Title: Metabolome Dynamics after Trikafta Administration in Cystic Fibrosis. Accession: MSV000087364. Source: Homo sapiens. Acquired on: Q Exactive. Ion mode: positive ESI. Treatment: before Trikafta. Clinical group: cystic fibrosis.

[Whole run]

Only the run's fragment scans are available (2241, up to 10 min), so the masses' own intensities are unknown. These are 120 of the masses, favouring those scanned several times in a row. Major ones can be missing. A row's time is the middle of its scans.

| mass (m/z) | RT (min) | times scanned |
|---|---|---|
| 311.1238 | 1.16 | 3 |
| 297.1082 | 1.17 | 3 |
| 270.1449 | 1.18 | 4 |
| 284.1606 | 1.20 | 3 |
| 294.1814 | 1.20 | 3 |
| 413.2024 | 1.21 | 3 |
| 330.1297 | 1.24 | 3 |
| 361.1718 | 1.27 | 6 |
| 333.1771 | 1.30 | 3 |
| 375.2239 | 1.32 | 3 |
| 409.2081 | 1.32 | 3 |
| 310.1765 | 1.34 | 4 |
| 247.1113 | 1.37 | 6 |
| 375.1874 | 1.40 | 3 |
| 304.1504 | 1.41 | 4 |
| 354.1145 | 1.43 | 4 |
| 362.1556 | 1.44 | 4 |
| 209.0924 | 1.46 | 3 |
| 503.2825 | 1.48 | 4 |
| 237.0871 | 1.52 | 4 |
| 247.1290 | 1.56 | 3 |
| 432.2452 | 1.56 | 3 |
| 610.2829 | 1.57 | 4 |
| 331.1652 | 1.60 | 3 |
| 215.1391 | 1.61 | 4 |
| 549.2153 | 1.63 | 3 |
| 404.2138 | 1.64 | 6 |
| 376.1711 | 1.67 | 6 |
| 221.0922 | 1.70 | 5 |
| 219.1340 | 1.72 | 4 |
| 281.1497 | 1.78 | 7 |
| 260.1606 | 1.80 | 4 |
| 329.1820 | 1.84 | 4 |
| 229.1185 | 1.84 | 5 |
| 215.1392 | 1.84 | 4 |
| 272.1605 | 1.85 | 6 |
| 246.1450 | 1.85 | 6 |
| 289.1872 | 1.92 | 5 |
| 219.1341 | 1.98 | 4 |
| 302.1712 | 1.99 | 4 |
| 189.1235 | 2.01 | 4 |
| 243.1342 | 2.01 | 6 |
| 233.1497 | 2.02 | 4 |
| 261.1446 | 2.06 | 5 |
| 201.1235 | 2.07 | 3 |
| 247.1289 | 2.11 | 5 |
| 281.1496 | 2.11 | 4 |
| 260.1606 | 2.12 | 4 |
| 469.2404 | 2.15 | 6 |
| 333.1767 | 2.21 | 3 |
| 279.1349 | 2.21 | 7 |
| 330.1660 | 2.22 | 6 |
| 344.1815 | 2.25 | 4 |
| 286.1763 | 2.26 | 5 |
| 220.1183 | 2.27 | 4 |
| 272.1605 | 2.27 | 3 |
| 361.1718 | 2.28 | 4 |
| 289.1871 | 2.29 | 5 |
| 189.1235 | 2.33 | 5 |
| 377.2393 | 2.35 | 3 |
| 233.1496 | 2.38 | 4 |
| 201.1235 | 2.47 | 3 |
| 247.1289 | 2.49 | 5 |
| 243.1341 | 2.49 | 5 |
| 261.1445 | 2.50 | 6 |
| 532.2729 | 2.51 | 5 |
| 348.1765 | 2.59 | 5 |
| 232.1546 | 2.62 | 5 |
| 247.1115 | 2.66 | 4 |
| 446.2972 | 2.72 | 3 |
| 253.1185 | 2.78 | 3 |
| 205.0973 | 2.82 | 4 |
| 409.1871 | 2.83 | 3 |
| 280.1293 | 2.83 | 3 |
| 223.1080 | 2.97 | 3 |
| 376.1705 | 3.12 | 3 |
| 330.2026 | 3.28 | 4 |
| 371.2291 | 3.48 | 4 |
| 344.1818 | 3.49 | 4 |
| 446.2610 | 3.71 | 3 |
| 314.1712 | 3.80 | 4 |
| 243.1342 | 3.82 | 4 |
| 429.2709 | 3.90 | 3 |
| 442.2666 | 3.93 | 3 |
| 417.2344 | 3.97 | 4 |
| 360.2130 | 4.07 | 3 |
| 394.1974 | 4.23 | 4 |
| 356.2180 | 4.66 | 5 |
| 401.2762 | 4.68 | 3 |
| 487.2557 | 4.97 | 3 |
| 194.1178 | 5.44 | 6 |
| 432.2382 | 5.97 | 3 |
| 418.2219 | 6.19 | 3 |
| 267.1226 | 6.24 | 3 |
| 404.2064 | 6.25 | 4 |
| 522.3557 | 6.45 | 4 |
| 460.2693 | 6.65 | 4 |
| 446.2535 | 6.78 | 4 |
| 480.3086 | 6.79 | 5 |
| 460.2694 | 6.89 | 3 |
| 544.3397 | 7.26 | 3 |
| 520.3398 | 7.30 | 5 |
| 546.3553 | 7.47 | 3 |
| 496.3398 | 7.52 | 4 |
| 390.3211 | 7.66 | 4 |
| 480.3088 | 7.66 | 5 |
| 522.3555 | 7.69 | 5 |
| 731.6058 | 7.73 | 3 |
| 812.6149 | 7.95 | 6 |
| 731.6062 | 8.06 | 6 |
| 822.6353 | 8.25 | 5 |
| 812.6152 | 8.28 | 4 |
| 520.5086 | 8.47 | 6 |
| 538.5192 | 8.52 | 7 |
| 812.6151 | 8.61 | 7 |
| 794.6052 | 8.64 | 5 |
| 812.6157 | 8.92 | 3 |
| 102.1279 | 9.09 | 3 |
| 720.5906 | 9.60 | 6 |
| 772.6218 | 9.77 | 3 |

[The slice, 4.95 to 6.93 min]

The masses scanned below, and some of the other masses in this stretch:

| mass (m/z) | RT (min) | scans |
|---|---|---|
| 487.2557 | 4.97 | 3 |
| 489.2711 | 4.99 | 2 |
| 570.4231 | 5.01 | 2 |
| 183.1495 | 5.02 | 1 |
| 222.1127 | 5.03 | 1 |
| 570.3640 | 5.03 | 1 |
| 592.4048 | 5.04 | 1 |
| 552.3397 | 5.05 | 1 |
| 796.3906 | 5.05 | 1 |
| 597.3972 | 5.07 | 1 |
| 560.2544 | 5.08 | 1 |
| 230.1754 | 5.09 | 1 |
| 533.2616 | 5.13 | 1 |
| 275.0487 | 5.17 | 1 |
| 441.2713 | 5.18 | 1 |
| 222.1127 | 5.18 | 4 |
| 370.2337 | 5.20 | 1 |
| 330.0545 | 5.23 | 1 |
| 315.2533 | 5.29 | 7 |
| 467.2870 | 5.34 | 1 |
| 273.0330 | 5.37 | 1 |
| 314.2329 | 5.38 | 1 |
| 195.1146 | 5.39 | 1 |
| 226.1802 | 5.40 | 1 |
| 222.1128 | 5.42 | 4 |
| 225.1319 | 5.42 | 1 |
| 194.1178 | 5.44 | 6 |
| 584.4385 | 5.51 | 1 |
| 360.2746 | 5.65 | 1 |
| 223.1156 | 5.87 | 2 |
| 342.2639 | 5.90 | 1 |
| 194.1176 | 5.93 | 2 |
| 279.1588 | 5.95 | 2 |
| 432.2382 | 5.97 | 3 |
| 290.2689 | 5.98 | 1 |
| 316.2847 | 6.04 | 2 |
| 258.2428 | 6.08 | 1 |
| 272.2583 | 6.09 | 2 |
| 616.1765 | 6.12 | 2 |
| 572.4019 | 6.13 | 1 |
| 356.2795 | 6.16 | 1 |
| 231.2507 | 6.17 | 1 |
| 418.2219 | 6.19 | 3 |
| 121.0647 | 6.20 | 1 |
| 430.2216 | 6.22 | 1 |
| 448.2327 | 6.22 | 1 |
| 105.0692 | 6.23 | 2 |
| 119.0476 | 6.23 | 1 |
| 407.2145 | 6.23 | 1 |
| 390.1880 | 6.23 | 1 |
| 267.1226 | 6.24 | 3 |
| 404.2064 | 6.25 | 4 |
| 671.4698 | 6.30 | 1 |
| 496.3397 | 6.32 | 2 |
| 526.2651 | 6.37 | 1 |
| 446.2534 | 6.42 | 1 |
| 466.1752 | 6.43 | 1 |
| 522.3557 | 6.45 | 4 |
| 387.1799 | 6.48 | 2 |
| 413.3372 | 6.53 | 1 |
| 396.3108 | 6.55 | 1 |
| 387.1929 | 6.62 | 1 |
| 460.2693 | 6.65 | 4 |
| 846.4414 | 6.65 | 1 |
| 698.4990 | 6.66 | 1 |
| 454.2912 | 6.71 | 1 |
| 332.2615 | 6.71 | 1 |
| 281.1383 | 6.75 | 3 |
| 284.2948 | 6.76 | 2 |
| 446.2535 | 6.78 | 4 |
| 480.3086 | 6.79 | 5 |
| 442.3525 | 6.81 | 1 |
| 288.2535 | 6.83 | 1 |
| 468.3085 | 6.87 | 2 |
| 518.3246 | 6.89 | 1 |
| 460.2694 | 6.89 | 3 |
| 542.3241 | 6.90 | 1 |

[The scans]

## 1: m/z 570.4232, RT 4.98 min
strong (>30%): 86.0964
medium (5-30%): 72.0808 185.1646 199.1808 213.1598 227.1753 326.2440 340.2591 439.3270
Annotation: Ion C29H56N5O6+, likely [M+H]+ of C29H55N5O6; structure open. Confidence 0.99. Likely class: Carboxylic acids and derivatives.
Peaks:
- 72.0808 C4H10N+
- 86.0964 C5H12N+
- 185.1646 C10H21N2O+
- 199.1808 C11H23N2O+
- 213.1598 C11H21N2O2+
- 227.1753 C12H23N2O2+
- 326.2440 C17H32N3O3+
- 340.2591 C18H34N3O3+
- 439.3270 C23H43N4O4+

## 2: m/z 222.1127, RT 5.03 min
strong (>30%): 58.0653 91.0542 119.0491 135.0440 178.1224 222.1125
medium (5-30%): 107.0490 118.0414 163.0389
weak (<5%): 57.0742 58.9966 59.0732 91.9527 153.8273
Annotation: Ion formula C12H16NO3+; adduct and structure open. Confidence 1.00.
Peaks:
- 58.0653 C3H8N+
- 91.0542 C7H7+
- 107.0490 C7H7O+
- 118.0414 C8H6O+•
- 119.0491 C8H7O+
- 135.0440 C8H7O2+ loss of C4H9NO
- 163.0389 C9H7O3+ loss of C3H9N
- 178.1224 C11H16NO+ loss of CO2
- 222.1125 C12H16NO3+ precursor

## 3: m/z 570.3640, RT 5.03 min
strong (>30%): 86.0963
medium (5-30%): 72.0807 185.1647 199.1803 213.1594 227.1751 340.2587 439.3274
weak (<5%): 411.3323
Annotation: Best ion formula, uncertain: C31H48N5O5+. Confidence 0.70.
Peaks:
- 72.0807 C4H10N+
- 86.0963 C5H12N+
- 185.1647 C10H21N2O+
- 199.1803 C11H23N2O+
- 213.1594 C11H21N2O2+
- 227.1751 C12H23N2O2+
- 340.2587 C18H34N3O3+
- 411.3323 C22H43N4O3+
- 439.3274 C23H43N4O4+

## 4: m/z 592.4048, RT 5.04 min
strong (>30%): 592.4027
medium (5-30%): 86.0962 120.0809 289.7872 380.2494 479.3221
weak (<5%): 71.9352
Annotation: Comes out with scan 1, and the two masses fit one molecule, C29H55N5O6, as [M+H]+ there and [M+Na]+ here. The ion is then C29H55N5NaO6+.
Peaks:
- 86.0962 C5H12N+
- 120.0809 C8H10N+
- 380.2494 C15H34N5O6+
- 592.4027 C29H55N5NaO6+ precursor

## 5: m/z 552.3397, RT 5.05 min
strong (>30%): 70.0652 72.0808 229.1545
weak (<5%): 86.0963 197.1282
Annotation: Ion formula C27H46N5O7+; adduct and structure open. Confidence 0.91.
Peaks:
- 70.0652 C4H8N+
- 72.0808 C4H10N+
- 86.0963 C5H12N+
- 197.1282 C10H17N2O2+
- 229.1545 C11H21N2O3+

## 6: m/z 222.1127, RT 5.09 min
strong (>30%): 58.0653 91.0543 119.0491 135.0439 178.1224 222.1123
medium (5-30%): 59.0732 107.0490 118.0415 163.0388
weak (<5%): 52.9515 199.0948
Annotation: Ion formula C12H16NO3+; adduct and structure open. Confidence 1.00.
Peaks:
- 58.0653 C3H8N+
- 91.0543 C7H7+
- 107.0490 C7H7O+
- 118.0415 C8H6O+•
- 119.0491 C8H7O+
- 135.0439 C8H7O2+ loss of C4H9NO
- 163.0388 C9H7O3+ loss of C3H9N
- 178.1224 C11H16NO+ loss of CO2
- 222.1123 C12H16NO3+ precursor

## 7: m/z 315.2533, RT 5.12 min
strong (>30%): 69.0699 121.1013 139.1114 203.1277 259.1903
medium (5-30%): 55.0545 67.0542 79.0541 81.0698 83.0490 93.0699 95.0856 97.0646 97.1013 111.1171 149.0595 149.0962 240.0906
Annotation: Putatively Dibutyl sebacate (C18H34O4, [M+H]+): C(C)CCOC(=O)CCCCCCCCC(=O)OCCCC. Belongs to Lipids and lipid-like molecules > Fatty Acyls.
Peaks:
- 55.0545 C4H7+
- 67.0542 C5H7+
- 69.0699 C5H9+
- 79.0541 C6H7+
- 81.0698 C6H9+
- 83.0490 C5H7O+
- 93.0699 C7H9+
- 95.0856 C7H11+
- 97.0646 C6H9O+
- 97.1013 C7H13+
- 111.1171 C8H15+
- 121.1013 C9H13+
- 139.1114 C9H15O+
- 149.0962 C10H13O+
- 203.1277 C10H19O4+
- 259.1903 C14H27O4+ loss of C4H8

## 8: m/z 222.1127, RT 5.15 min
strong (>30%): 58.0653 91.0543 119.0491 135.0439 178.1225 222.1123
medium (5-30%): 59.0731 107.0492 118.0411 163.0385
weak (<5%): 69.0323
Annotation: Ion formula C12H16NO3+; adduct and structure open. Confidence 1.00.
Peaks:
- 58.0653 C3H8N+
- 91.0543 C7H7+
- 107.0492 C7H7O+
- 118.0411 C8H6O+•
- 119.0491 C8H7O+
- 135.0439 C8H7O2+ loss of C4H9NO
- 163.0385 C9H7O3+ loss of C3H9N
- 178.1225 C11H16NO+ loss of CO2
- 222.1123 C12H16NO3+ precursor

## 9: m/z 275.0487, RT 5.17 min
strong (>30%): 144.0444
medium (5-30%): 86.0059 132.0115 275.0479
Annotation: Ion C13H11N2O3S+, likely [M+H]+ of C13H10N2O3S; structure open. Confidence 0.98.
Possible structures for C13H10N2O3S [M+H]+ (probability):
- Indolokine A4, O=C(C1=NC(C(=O)O)CS1)c1c[nH]c2ccccc12 (0.49)
- something else (0.51)
Peaks:
- 86.0059 C3H4NS+
- 132.0115 C4H6NO2S+
- 144.0444 C9H6NO+
- 275.0479 C13H11N2O3S+ precursor

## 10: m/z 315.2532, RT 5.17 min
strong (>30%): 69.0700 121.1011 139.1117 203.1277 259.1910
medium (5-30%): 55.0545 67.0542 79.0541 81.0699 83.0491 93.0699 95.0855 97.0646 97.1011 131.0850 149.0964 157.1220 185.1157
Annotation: Dibutyl sebacate, C18H34O4, [M+H]+, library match (level 2). SMILES CCCCOC(=O)CCCCCCCCC(=O)OCCCC. Compound class: Fatty Acyls.
Peaks:
- 55.0545 C4H7+
- 67.0542 C5H7+
- 69.0700 C5H9+
- 79.0541 C6H7+
- 81.0699 C6H9+
- 83.0491 C5H7O+
- 93.0699 C7H9+
- 95.0855 C7H11+
- 97.0646 C6H9O+
- 97.1011 C7H13+
- 121.1011 C9H13+
- 131.0850 C10H11+
- 139.1117 C9H15O+
- 149.0964 C10H13O+
- 157.1220 C9H17O2+
- 203.1277 C10H19O4+
- 259.1910 C14H27O4+ loss of C4H8

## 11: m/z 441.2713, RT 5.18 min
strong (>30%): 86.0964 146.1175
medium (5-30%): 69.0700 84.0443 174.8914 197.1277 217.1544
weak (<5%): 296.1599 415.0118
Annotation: Ion C21H37N4O6+, likely [M+H]+ of C21H36N4O6; structure open. Confidence 0.93. Likely class: Polypeptides.
Possible structures for C21H36N4O6 [M+H]+ (probability):
- CCC(C)C(NC(=O)C1CCC(=O)N1)C(=O)NC(C)C(=O)NC(CC(C)C)C(=O)OC (in silico) (0.13)
- CCC(C)C(NC(=O)C1CCC(=O)N1)C(=O)NC(C)C(=O)NC(C(=O)OC)C(C)CC (in silico) (0.05)
- something else (0.82)
Peaks:
- 69.0700 C5H9+
- 84.0443 C4H6NO+
- 86.0964 C5H12N+
- 146.1175 C7H16NO2+
- 197.1277 C10H17N2O2+
- 217.1544 C10H21N2O3+
- 296.1599 C14H22N3O4+

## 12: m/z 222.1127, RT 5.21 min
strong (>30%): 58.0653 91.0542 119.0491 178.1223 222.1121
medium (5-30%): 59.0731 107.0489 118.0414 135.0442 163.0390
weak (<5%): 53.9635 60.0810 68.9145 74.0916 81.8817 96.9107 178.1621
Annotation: Ion formula C12H16NO3+; adduct and structure open. Confidence 1.00.
Peaks:
- 58.0653 C3H8N+
- 60.0810 C3H10N+
- 91.0542 C7H7+
- 107.0489 C7H7O+
- 118.0414 C8H6O+•
- 119.0491 C8H7O+
- 135.0442 C8H7O2+ loss of C4H9NO
- 163.0390 C9H7O3+ loss of C3H9N
- 178.1223 C11H16NO+ loss of CO2
- 222.1121 C12H16NO3+ precursor

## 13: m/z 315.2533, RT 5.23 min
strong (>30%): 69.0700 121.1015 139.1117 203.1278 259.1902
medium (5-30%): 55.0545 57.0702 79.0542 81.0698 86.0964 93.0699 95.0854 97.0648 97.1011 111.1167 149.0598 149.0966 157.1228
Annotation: Dibutyl sebacate, C18H34O4, [M+H]+, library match (level 2). SMILES CCCCOC(=O)CCCCCCCCC(=O)OCCCC. Compound class: Lipids and lipid-like molecules / Fatty Acyls.
Peaks:
- 55.0545 C4H7+
- 57.0702 C4H9+
- 69.0700 C5H9+
- 79.0542 C6H7+
- 81.0698 C6H9+
- 93.0699 C7H9+
- 95.0854 C7H11+
- 97.0648 C6H9O+
- 97.1011 C7H13+
- 111.1167 C8H15+
- 121.1015 C9H13+
- 139.1117 C9H15O+
- 149.0966 C10H13O+
- 157.1228 C9H17O2+
- 203.1278 C10H19O4+
- 259.1902 C14H27O4+ loss of C4H8

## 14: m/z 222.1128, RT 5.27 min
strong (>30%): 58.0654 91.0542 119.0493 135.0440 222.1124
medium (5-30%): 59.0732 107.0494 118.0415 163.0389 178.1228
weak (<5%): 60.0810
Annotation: Ion formula C12H16NO3+; adduct and structure open. Confidence 1.00.
Peaks:
- 58.0654 C3H8N+
- 60.0810 C3H10N+
- 91.0542 C7H7+
- 107.0494 C7H7O+
- 118.0415 C8H6O+•
- 119.0493 C8H7O+
- 135.0440 C8H7O2+ loss of C4H9NO
- 163.0389 C9H7O3+ loss of C3H9N
- 178.1228 C11H16NO+ loss of CO2
- 222.1124 C12H16NO3+ precursor

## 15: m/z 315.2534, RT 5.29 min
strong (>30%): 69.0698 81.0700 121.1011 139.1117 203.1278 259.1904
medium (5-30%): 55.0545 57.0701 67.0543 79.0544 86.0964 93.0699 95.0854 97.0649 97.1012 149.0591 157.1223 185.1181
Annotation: C18H34O4, seen as [M+H]+. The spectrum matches Dibutyl sebacate, CCCCOC(=O)CCCCCCCCC(=O)OCCCC (MSI level 2). Class: Lipids and lipid-like molecules / Fatty Acyls.
Peaks:
- 55.0545 C4H7+
- 57.0701 C4H9+
- 67.0543 C5H7+
- 69.0698 C5H9+
- 79.0544 C6H7+
- 81.0700 C6H9+
- 93.0699 C7H9+
- 95.0854 C7H11+
- 97.0649 C6H9O+
- 97.1012 C7H13+
- 121.1011 C9H13+
- 139.1117 C9H15O+
- 157.1223 C9H17O2+
- 185.1181 C10H17O3+
- 203.1278 C10H19O4+
- 259.1904 C14H27O4+ loss of C4H8

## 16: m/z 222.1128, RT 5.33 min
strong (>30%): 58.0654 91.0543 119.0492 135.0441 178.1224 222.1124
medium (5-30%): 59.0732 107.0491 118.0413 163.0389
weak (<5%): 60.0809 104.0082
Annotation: Ion formula C12H16NO3+; adduct and structure open. Confidence 1.00.
Peaks:
- 58.0654 C3H8N+
- 60.0809 C3H10N+
- 91.0543 C7H7+
- 107.0491 C7H7O+
- 118.0413 C8H6O+•
- 119.0492 C8H7O+
- 135.0441 C8H7O2+ loss of C4H9NO
- 163.0389 C9H7O3+ loss of C3H9N
- 178.1224 C11H16NO+ loss of CO2
- 222.1124 C12H16NO3+ precursor

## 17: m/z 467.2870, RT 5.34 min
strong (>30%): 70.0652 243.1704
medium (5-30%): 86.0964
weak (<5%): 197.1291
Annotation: Ion C23H39N4O6+, likely [M+H]+ of C23H38N4O6; structure open. Confidence 0.96. Likely class: Polypeptides.
Peaks:
- 70.0652 C4H8N+
- 86.0964 C5H12N+
- 197.1291 C10H17N2O2+
- 243.1704 C12H23N2O3+

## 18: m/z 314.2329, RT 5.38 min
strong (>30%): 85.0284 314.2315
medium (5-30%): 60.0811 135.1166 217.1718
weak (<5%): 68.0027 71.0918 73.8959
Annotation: Ion formula C17H32NO4+; adduct and structure open. Confidence 1.00. Likely class: Fatty Acyls.
Peaks:
- 60.0811 C3H10N+
- 85.0284 C4H5O2+
- 135.1166 C10H15+
- 314.2315 C17H32NO4+ precursor

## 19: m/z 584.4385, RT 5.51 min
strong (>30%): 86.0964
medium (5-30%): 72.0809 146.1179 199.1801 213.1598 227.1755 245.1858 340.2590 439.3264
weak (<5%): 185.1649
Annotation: Ion C30H58N5O6+, likely [M+H]+ of C30H57N5O6; structure open. Confidence 0.95.
Possible structures for C30H57N5O6 [M+H]+ (probability):
- CC(C)CC(N)C(=O)NC(CC(C)C)C(=O)NC(CC(C)C)C(=O)NC(CC(C)C)C(=O)NC(CC(C)C)C(=O)O (0.24)
- something else (0.76)
Peaks:
- 72.0809 C4H10N+
- 86.0964 C5H12N+
- 146.1179 C7H16NO2+
- 185.1649 C10H21N2O+
- 199.1801 C11H23N2O+
- 213.1598 C11H21N2O2+
- 227.1755 C12H23N2O2+
- 245.1858 C12H25N2O3+
- 340.2590 C18H34N3O3+
- 439.3264 C23H43N4O4+

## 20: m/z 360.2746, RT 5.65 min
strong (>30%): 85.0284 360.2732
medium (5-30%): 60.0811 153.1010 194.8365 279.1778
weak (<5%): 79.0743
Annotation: Lipid: CAR 12:0;O (C19H37NO5, [M+H]+).
Peaks:
- 60.0811 C3H10N+
- 85.0284 C4H5O2+
- 360.2732 C19H38NO5+ precursor

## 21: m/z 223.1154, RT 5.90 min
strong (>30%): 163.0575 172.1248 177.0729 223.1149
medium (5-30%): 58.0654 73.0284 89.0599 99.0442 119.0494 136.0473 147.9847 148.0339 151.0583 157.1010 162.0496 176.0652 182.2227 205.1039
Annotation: Ion C13H19OS+, likely [M+H]+ of C13H18OS; structure open. Confidence 0.89. Likely class: Thiophenols.
Peaks:
- 119.0494 C8H7O+
- 151.0583 C9H11S+ loss of C4H8O
- 157.1010 C12H13+
- 162.0496 C10H10S+•
- 163.0575 C10H11S+ loss of C3H8O
- 172.1248 C13H16+•
- 176.0652 C11H12S+•
- 177.0729 C11H13S+ loss of C2H6O
- 205.1039 C13H17S+ loss of H2O
- 223.1149 C13H19OS+ precursor

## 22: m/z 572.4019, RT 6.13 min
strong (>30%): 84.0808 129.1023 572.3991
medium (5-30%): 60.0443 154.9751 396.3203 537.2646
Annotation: Ion C28H54N5O7+, likely [M+H]+ of C28H53N5O7; structure open. Confidence 0.97. Likely class: Polypeptides.
Peaks:
- 60.0443 C2H6NO+
- 84.0808 C5H10N+
- 129.1023 C6H13N2O+
- 396.3203 C22H42N3O3+
- 572.3991 C28H54N5O7+ precursor

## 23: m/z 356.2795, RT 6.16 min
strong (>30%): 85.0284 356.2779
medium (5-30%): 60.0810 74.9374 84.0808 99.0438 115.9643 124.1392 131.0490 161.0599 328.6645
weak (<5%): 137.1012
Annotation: Ion formula C20H38NO4+; adduct and structure open. Confidence 1.00. Likely class: Fatty Acyls.
Peaks:
- 60.0810 C3H10N+
- 84.0808 C5H10N+
- 85.0284 C4H5O2+
- 99.0438 C5H7O2+
- 131.0490 C9H7O+
- 161.0599 C10H9O2+
- 356.2779 C20H38NO4+ precursor

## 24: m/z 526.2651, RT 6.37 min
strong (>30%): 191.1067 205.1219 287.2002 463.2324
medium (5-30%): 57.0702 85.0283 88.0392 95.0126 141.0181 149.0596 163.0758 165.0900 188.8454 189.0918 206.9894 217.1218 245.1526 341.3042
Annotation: Ion C26H40NO10+, likely [M+NH4]+ of C26H36O10; structure open. Confidence 0.84.
Peaks:
- 57.0702 C4H9+
- 85.0283 C4H5O2+
- 95.0126 C5H3O2+
- 141.0181 C6H5O4+
- 149.0596 C9H9O2+
- 163.0758 C10H11O2+
- 189.0918 C12H13O2+
- 191.1067 C12H15O2+
- 205.1219 C13H17O2+
- 217.1218 C14H17O2+
- 245.1526 C16H21O2+
- 287.2002 C19H27O2+
- 463.2324 C25H35O8+ loss of CH5NO2

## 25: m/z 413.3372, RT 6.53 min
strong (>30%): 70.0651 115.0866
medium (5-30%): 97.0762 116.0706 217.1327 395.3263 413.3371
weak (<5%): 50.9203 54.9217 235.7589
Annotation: Ion C23H45N2O4+, likely [M+H]+ of C23H44N2O4; structure open. Confidence 0.95. Likely class: Carboxylic acids and derivatives.
Peaks:
- 70.0651 C4H8N+
- 97.0762 C5H9N2+
- 115.0866 C5H11N2O+
- 116.0706 C5H10NO2+
- 217.1327 C13H17N2O+
- 395.3263 C23H43N2O3+ loss of H2O
- 413.3371 C23H45N2O4+ precursor

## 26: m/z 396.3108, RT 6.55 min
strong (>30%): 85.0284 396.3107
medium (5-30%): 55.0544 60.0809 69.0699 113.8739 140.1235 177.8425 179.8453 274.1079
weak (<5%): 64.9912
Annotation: Ion formula C23H42NO4+; adduct and structure open. Confidence 1.00. Likely class: Fatty Acyls.
Peaks:
- 55.0544 C4H7+
- 60.0809 C3H10N+
- 69.0699 C5H9+
- 85.0284 C4H5O2+
- 396.3107 C23H42NO4+ precursor

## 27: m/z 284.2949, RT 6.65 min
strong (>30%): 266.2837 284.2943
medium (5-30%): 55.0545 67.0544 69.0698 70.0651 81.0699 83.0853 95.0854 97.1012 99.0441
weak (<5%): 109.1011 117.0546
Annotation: Ion formula C18H38NO+; adduct and structure open. Confidence 1.00.
Peaks:
- 55.0545 C4H7+
- 67.0544 C5H7+
- 69.0698 C5H9+
- 70.0651 C4H8N+
- 81.0699 C6H9+
- 83.0853 C6H11+
- 95.0854 C7H11+
- 97.1012 C7H13+
- 109.1011 C8H13+
- 266.2837 C18H36N+ loss of H2O
- 284.2943 C18H38NO+ precursor

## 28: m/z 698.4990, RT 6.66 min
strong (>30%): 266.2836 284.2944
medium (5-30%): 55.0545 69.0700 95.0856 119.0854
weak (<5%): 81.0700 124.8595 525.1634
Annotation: Formula candidates: C42H68NO7+ 0.82. If right, neutral C42H67NO7, [M+H]+. If C42H68NO7+: fragment formulas: 284.2944 C18H38NO+, 266.2836 C18H36N+, 119.0854 C9H11+, 95.0856 C7H11+, 81.0700 C6H9+, 69.0700 C5H9+, 55.0545 C4H7+. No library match.

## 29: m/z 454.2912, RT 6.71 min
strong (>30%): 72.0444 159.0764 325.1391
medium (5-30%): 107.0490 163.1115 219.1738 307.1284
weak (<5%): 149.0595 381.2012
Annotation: Ion C23H40N3O6+, likely [M+NH4]+ of C23H36N2O6; structure open. Confidence 0.95. Likely class: Carboxylic acids and derivatives.
Possible structures for C23H36N2O6 [M+NH4]+ (probability):
- CC(C)(C)c1cc(CCC(=O)OCCNC(=O)C(=O)NCCO)cc(C(C)(C)C)c1O (in silico) (0.23)
- something else (0.77)
Peaks:
- 72.0444 C3H6NO+
- 107.0490 C7H7O+
- 149.0595 C9H9O2+
- 159.0764 C6H11N2O3+
- 163.1115 C11H15O+
- 219.1738 C15H23O+
- 325.1391 C15H21N2O6+
- 381.2012 C19H29N2O6+ loss of C4H11N

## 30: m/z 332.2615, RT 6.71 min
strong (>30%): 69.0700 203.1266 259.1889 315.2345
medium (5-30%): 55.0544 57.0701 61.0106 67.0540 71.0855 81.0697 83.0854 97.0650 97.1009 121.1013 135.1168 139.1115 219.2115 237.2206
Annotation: Precursor loses NH3 to 315.2345. Fragments with one fitting formula: 121.1013 C9H13+, 97.1009 C7H13+, 97.0650 C6H9O+, 83.0854 C6H11+, 81.0697 C6H9+, 71.0855 C5H11+, 69.0700 C5H9+, 67.0540 C5H7+, 57.0701 C4H9+, 55.0544 C4H7+. No confident formula. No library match.

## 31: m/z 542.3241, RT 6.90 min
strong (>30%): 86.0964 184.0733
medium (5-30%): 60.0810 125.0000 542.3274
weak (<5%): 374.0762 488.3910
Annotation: lysophosphatidylcholine; LPC 20:5; C28H48NO7P; [M+H]+.
Peaks:
- 60.0810 C3H10N+
- 86.0964 C5H12N+
- 125.0000 C2H6O4P+
- 184.0733 C5H15NO4P+
- 542.3274 C28H49NO7P+ precursor

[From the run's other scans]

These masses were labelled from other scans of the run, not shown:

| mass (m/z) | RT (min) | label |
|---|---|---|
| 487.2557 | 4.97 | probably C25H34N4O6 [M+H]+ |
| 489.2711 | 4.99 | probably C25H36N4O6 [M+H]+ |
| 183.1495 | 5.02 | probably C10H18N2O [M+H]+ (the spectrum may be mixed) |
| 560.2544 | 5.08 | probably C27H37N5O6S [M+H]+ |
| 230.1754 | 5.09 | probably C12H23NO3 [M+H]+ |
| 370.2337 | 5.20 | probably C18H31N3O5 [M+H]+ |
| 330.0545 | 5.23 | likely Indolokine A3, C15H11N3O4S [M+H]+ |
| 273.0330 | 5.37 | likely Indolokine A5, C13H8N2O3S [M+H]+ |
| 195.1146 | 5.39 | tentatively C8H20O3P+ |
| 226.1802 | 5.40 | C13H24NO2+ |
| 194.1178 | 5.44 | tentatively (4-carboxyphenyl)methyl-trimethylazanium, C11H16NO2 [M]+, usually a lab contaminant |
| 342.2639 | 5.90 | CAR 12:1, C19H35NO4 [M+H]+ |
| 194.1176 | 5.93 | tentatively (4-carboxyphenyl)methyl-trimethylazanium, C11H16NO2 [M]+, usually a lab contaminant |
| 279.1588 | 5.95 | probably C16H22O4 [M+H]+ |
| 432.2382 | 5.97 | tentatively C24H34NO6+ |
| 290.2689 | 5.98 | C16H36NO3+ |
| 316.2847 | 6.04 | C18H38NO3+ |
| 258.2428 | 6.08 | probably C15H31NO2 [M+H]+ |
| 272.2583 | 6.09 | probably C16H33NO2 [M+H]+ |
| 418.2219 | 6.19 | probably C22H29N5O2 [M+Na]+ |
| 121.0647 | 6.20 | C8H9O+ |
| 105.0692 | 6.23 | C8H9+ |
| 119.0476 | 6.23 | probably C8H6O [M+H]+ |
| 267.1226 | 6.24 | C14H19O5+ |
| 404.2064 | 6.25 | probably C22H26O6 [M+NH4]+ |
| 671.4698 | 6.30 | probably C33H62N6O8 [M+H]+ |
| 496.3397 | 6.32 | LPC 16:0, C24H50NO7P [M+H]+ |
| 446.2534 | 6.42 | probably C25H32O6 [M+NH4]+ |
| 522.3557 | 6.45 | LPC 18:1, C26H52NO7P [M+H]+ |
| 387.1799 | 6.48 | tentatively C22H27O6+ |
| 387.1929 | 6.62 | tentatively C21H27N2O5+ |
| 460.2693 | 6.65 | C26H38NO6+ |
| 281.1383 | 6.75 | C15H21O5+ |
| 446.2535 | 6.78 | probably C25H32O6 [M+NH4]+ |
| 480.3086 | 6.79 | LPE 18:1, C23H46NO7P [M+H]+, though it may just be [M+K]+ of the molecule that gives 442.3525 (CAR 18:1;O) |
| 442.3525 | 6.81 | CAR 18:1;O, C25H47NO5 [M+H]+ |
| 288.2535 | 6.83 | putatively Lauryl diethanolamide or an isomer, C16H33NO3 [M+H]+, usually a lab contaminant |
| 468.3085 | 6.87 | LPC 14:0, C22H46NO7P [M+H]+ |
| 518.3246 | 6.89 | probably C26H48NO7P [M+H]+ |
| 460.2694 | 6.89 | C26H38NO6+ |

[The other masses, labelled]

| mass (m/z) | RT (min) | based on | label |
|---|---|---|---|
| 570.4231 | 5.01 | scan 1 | probably C29H55N5O6 [M+H]+ |
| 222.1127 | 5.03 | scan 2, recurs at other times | C12H16NO3+ (perhaps background, or a peak's tail) |
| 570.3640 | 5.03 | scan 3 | tentatively C31H48N5O5+ |
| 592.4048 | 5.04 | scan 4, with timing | probably [M+Na]+ of the molecule that gives 570.4231 (C29H55N5O6) |
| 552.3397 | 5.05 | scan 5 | C27H46N5O7+ |
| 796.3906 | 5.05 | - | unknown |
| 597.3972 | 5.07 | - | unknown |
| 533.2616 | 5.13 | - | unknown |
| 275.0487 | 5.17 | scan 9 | probably C13H10N2O3S [M+H]+ |
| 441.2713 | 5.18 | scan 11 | probably C21H36N4O6 [M+H]+ |
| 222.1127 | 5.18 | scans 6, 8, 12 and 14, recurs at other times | C12H16NO3+ (perhaps background, or a peak's tail) |
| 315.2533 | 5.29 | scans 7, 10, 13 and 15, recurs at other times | putatively Dibutyl sebacate, C18H34O4 [M+H]+, usually a lab contaminant (perhaps background, or a peak's tail) |
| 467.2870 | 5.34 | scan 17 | probably C23H38N4O6 [M+H]+ |
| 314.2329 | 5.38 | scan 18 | C17H32NO4+ |
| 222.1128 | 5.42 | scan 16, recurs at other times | C12H16NO3+ (perhaps background, or a peak's tail) |
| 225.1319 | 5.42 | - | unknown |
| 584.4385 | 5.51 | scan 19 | probably C30H57N5O6 [M+H]+ |
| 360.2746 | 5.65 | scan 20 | CAR 12:0;O, C19H37NO5 [M+H]+ |
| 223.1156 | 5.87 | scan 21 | probably C13H18OS [M+H]+ |
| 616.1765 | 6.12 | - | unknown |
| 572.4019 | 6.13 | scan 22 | probably C28H53N5O7 [M+H]+ |
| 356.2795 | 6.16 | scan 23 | C20H38NO4+ |
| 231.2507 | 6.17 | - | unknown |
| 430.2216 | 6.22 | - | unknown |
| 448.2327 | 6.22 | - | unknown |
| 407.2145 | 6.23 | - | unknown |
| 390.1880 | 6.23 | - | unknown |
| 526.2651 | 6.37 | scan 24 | probably C26H36O10 [M+NH4]+ |
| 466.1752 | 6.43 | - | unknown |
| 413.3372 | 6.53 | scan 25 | probably C23H44N2O4 [M+H]+ |
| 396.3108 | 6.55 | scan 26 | C23H42NO4+ |
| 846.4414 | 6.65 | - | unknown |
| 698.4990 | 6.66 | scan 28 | unknown |
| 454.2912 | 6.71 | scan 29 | probably C23H36N2O6 [M+NH4]+ |
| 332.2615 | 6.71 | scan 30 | unknown |
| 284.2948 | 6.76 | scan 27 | C18H38NO+ |
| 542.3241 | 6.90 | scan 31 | LPC 20:5, C28H48NO7P [M+H]+ |

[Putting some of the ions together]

- At 5.01 min, 2 masses probably come from one molecule, C29H55N5O6: 570.4231 [M+H]+ and 592.4048 [M+Na]+.